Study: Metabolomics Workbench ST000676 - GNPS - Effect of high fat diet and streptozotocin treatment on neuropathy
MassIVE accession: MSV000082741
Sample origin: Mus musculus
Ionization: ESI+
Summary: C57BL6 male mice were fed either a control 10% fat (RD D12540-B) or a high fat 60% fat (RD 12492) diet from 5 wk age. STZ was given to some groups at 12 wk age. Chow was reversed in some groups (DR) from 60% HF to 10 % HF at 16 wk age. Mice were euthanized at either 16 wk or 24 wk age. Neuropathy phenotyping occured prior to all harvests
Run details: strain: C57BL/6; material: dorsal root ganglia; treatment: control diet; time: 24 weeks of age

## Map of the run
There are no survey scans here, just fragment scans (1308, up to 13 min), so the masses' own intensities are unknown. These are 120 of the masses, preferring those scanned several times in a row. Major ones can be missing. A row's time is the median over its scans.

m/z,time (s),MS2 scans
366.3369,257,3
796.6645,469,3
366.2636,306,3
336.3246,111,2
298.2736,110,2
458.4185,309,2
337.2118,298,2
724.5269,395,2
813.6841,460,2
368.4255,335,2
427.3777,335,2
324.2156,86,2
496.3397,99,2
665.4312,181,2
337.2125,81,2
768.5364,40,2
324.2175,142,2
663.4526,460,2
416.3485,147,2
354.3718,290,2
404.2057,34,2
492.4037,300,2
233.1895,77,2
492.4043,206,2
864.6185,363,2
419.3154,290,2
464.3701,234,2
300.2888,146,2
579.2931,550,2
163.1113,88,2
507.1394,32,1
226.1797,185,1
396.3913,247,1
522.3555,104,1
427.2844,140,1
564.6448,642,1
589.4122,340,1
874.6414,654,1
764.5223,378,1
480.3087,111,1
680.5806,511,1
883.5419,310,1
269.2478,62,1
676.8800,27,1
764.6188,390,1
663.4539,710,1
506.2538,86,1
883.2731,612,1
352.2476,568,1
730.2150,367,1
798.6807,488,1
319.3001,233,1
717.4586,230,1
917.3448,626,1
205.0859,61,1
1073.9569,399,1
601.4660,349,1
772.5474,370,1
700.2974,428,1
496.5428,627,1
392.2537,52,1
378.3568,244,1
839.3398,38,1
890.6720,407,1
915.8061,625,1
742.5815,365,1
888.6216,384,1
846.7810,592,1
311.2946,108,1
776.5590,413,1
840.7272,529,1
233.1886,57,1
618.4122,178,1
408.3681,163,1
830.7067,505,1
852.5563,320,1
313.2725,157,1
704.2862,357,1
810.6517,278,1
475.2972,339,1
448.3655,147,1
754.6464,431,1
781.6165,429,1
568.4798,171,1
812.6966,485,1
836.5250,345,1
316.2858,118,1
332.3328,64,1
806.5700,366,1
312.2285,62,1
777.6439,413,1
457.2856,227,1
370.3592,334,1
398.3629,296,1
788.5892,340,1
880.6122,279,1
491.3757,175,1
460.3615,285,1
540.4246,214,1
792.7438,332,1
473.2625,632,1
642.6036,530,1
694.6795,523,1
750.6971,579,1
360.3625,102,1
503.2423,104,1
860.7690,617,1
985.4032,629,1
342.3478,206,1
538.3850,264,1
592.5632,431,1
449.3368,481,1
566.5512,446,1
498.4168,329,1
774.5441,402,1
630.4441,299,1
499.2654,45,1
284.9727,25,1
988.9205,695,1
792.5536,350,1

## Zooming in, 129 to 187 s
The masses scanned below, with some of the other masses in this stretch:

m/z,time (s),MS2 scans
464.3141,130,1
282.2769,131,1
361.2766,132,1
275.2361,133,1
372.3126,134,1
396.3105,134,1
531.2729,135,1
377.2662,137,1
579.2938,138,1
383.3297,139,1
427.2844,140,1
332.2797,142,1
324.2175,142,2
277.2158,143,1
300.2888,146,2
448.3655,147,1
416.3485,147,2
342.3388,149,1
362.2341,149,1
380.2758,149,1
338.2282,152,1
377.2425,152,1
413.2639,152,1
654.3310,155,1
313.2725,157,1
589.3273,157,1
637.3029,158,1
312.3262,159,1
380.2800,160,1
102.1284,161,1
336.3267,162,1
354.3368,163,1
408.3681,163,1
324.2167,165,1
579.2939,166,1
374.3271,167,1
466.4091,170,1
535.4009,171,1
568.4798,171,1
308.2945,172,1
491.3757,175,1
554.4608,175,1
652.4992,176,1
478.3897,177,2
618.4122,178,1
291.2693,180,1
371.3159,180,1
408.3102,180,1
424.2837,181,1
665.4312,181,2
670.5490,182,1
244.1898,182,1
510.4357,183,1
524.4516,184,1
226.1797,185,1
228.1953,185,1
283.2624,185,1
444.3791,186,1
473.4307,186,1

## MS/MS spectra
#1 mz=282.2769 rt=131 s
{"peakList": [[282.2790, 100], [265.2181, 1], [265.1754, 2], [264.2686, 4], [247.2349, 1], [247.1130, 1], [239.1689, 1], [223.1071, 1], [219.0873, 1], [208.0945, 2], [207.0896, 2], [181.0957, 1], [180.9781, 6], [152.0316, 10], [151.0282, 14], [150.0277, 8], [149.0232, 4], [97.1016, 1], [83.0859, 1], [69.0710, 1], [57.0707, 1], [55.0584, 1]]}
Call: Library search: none. Formula: undetermined. Low-mass fragments fit 57.0707 C4H9+.

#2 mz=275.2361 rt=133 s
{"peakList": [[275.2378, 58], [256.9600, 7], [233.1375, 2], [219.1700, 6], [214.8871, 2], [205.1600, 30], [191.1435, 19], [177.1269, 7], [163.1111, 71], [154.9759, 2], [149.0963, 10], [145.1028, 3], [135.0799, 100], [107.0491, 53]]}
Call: Precursor ion composition C19H31O+; no structure assigned.
Assigned peaks:
107.0491 C7H7O+
135.0799 C9H11O+
149.0963 C10H13O+
163.1111 C11H15O+
177.1269 C12H17O+ (C7H14 lost)
191.1435 C13H19O+ (C6H12 lost)
205.1600 C14H21O+ (C5H10 lost)
275.2378 C19H31O+ precursor

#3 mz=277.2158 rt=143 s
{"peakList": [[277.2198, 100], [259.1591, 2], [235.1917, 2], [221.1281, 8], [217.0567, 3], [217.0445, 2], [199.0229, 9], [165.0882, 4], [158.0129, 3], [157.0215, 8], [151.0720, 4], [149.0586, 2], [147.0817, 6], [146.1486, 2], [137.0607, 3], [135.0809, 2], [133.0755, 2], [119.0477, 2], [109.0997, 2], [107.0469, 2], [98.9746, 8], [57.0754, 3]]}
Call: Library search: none. Formula: undetermined. Low-mass fragments fit 135.0809 C9H11O+.

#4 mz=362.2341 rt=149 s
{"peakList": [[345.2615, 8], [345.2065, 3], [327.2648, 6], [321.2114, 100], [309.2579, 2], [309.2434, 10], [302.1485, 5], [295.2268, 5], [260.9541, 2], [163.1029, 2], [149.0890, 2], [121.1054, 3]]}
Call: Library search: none. Candidate ion formulas, none certain: C18H36NO4S+ 0.13.

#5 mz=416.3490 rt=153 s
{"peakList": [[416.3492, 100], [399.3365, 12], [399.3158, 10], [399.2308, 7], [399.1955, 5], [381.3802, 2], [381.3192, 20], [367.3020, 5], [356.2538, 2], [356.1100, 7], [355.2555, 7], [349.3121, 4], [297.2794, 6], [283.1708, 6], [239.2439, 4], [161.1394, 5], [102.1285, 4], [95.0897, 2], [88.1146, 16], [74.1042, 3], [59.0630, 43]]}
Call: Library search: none. Formula: undetermined. Low-mass fragments fit 161.1394 C6H17N4O+, 102.1285 C6H16N+.

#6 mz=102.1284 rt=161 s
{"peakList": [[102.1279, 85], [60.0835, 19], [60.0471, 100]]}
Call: Tentative composition C6H16N+.

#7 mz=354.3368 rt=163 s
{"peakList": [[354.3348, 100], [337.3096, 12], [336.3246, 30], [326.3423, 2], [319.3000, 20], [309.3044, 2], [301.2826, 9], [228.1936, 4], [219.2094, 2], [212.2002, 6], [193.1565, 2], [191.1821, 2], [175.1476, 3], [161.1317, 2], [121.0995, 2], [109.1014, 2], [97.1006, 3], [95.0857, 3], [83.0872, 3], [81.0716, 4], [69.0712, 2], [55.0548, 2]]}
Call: Composition C22H44NO2+; not identified further. Confidence 1.00.
Assigned peaks:
55.0548 C4H7+
95.0857 C7H11+
97.1006 C7H13+
109.1014 C8H13+
161.1317 C12H17+
175.1476 C13H19+
212.2002 C13H26NO+
319.3000 C22H39O+ (H2O + NH3 lost)
326.3423 C21H44NO+ (CO lost)
336.3246 C22H42NO+ (H2O lost)
337.3096 C22H41O2+ (NH3 lost)
354.3348 C22H44NO2+ precursor

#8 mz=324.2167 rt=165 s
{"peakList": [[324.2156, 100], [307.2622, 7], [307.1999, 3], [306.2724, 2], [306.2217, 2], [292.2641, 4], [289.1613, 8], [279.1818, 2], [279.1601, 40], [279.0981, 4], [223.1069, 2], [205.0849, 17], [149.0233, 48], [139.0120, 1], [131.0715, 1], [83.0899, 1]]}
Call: Tentative composition C18H30NO4+. A better scan would help confirm this. Confidence 0.89.
Assigned peaks:
149.0233 C8H5O3+
279.1601 C16H23O4+ (C2H7N lost)
324.2156 C18H30NO4+ precursor

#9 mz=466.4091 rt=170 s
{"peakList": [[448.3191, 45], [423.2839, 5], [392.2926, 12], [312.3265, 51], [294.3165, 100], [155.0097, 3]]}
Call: Tentative composition C25H56NO6+.

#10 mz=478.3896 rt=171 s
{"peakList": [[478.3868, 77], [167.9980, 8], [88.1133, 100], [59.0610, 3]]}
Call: Composition C29H52NO4+; not identified further. A better scan would help confirm this.

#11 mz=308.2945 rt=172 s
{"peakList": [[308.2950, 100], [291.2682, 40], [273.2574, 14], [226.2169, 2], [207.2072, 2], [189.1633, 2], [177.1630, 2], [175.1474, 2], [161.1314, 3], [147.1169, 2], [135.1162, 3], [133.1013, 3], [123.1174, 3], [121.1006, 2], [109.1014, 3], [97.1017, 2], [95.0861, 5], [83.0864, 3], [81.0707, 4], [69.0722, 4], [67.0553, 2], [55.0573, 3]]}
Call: Composition C20H38NO+; not identified further. Confidence 0.99.
Assigned peaks:
81.0707 C6H9+
83.0864 C6H11+
95.0861 C7H11+
97.1017 C7H13+
109.1014 C8H13+
121.1006 C9H13+
123.1174 C9H15+
133.1013 C10H13+
135.1162 C10H15+
147.1169 C11H15+
226.2169 C14H28NO+ (C6H10 lost)
273.2574 C20H33+ (H2O + NH3 lost)
291.2682 C20H35O+ (NH3 lost)
308.2950 C20H38NO+ precursor

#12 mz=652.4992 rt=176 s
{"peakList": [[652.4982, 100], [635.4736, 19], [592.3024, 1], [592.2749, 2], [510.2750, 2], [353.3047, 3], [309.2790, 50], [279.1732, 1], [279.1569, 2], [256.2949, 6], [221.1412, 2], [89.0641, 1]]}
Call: Likely formula C34H66O10 ([M+NH4]+, ion C34H70NO10+). Confidence 0.97.
Assigned peaks:
309.2790 C20H37O2+
353.3047 C22H41O3+
635.4736 C34H67O10+ (NH3 lost)
652.4982 C34H70NO10+ precursor
Structure candidates for C34H66O10 [M+NH4]+, most likely first:
0.46 CCCCCCCCC=CCCCCCCCC(=O)OCCOCCOCCOCCOCCOCCOCCOCCO
0.54 not listed

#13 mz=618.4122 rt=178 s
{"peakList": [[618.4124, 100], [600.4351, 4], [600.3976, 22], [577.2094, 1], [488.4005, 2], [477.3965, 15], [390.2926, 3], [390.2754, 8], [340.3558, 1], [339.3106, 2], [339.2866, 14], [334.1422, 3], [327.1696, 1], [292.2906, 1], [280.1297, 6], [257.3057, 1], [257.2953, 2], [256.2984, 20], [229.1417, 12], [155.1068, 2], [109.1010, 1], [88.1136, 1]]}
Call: Lipid: PE 27:2 (C32H60NO8P, [M+H]+). Only the total of carbons and double bonds is known.
Assigned peaks:
109.1010 C8H13+
155.1068 C9H15O2+
256.2984 C17H38N+
280.1297 C11H23NO5P+
340.3558 C22H46NO+
390.2754 C20H41NO4P+
477.3965 C30H53O4+
618.4124 C32H61NO8P+ precursor

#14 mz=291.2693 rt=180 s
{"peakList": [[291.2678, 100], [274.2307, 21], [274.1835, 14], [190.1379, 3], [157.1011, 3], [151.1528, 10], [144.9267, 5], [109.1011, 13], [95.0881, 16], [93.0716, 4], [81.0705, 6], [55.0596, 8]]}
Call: Tentative composition C20H35O+. A better scan would help confirm this.

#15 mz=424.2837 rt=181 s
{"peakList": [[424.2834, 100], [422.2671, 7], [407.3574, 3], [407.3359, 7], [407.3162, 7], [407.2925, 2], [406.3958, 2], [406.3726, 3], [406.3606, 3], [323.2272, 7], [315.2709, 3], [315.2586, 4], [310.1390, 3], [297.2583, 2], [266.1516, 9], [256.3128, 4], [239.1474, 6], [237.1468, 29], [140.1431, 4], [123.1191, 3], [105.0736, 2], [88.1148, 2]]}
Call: Tentative composition C27H38NO3+. A better scan would help confirm this.

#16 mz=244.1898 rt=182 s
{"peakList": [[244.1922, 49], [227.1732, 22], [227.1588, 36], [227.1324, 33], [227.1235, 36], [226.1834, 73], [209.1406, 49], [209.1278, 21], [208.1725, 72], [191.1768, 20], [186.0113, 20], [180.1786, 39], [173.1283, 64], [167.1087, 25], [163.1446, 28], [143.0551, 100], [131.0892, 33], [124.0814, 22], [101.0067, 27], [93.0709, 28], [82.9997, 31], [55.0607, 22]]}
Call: Tentative composition C13H26NO3+. Much of the strong signal is not assigned to this ion.

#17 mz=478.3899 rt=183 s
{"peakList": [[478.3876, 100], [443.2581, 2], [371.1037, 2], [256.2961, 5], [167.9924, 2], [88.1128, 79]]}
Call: Composition C29H52NO4+; not identified further. A better scan would help confirm this. Confidence 0.91.
Assigned peaks:
88.1128 C5H14N+
478.3876 C29H52NO4+ precursor

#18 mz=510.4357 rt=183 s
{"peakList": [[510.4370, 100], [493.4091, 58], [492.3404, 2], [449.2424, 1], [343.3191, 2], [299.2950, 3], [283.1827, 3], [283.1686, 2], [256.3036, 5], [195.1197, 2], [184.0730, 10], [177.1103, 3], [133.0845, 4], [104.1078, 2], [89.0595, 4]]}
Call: Likely formula C27H56O7 ([M+NH4]+, ion C27H60NO7+). A better scan would help confirm this. Confidence 0.78.
Assigned peaks:
493.4091 C27H57O7+ (NH3 lost)
510.4370 C27H60NO7+ precursor
Structure candidates for C27H56O7 [M+NH4]+, most likely first:
0.39 CCCCCCCCCCCCCCCOCCOCCOCCOCCOCCOCCO
0.61 not listed

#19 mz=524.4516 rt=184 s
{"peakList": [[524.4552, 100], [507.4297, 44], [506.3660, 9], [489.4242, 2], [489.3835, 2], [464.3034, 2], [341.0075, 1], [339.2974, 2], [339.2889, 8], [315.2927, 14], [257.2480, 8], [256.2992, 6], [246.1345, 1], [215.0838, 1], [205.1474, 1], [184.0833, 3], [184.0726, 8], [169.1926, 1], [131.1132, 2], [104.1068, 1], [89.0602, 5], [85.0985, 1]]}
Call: Tentative composition C28H62NO7+. This spectrum alone may not be enough to confirm it.

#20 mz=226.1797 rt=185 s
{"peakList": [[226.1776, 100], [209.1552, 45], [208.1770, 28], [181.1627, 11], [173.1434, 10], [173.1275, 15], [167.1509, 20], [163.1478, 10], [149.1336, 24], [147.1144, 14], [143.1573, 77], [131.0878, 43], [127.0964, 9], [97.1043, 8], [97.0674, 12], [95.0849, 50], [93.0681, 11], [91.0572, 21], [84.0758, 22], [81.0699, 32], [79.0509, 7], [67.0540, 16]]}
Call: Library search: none. Formula: undetermined. Low-mass fragments fit 163.1478 C12H19+, 95.0849 C7H11+, 81.0699 C6H9+, 67.0540 C5H7+.

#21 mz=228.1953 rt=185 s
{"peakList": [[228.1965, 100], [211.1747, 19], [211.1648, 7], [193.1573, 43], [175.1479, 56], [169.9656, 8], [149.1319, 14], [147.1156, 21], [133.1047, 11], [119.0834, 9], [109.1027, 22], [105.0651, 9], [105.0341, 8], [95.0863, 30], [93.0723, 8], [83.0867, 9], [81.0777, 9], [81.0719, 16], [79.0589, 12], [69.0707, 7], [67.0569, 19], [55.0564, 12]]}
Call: Composition C13H26NO2+; not identified further. A better scan would help confirm this.

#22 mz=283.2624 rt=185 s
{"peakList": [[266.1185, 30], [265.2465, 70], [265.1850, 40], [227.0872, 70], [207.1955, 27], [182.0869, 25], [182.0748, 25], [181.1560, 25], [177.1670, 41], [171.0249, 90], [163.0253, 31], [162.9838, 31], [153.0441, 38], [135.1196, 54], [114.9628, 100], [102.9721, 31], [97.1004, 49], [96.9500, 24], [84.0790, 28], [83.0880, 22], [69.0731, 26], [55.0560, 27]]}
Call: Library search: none. Formula: undetermined. Low-mass fragments fit 97.1004 C7H13+.

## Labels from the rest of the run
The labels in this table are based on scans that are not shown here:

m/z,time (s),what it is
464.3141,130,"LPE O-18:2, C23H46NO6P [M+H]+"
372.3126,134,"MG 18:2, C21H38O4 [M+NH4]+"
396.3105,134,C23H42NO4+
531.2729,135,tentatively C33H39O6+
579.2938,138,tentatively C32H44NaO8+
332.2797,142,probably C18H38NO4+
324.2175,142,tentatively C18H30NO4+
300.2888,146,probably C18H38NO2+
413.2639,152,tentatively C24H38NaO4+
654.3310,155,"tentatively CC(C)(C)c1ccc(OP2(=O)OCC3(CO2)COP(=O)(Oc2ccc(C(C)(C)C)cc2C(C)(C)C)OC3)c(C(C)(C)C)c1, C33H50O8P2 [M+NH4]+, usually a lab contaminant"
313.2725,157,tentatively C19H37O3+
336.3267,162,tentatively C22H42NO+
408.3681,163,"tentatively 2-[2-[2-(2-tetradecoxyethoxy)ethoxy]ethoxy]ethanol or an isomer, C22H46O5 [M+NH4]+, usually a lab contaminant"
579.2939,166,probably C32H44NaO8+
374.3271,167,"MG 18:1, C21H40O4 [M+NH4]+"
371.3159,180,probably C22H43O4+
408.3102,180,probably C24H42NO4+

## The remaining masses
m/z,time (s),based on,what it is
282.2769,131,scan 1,unknown
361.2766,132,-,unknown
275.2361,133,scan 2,C19H31O+
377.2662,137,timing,probably [M+Na]+ of the molecule that gives 372.3126 (MG 18:2)
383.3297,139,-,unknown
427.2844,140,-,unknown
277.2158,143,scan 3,unknown
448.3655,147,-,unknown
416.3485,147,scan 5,unknown
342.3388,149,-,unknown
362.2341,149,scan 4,unknown
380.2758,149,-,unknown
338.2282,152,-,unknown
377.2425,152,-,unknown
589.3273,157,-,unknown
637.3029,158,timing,"probably [M+H]+ of the molecule that gives 654.3310 (C33H50O8P2), usually a lab contaminant"
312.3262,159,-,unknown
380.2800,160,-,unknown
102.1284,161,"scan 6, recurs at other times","tentatively C6H16N+ (perhaps background, or a peak's tail)"
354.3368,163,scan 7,C22H44NO2+
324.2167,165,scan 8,tentatively C18H30NO4+
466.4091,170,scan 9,tentatively C25H56NO6+
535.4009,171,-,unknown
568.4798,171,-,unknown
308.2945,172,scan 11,C20H38NO+
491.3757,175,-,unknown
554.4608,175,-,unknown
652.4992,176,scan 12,probably C34H66O10 [M+NH4]+
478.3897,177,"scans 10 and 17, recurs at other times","probably C29H52NO4+ (perhaps background, or a peak's tail)"
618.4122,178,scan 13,"PE 27:2, C32H60NO8P [M+H]+"
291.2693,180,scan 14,tentatively C20H35O+
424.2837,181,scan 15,tentatively C27H38NO3+
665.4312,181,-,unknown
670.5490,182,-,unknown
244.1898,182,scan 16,tentatively C13H26NO3+ (the spectrum may be mixed)
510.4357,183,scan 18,probably C27H56O7 [M+NH4]+
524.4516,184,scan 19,tentatively C28H62NO7+
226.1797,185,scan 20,unknown
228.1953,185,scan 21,probably C13H26NO2+
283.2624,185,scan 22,unknown
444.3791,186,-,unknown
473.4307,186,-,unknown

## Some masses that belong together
- At 134 s, 2 masses probably come from one molecule, MG 18:2 (C21H38O4): 372.3126 [M+NH4]+ and 377.2662 [M+Na]+.
- At 155 s, 2 masses probably come from one molecule, tentatively CC(C)(C)c1ccc(OP2(=O)OCC3(CO2)COP(=O)(Oc2ccc(C(C)(C)C)cc2C(C)(C)C)OC3)c(C(C)(C)C)c1 (C33H50O8P2), usually a lab contaminant: 654.3310 [M+NH4]+ and 637.3029 [M+H]+.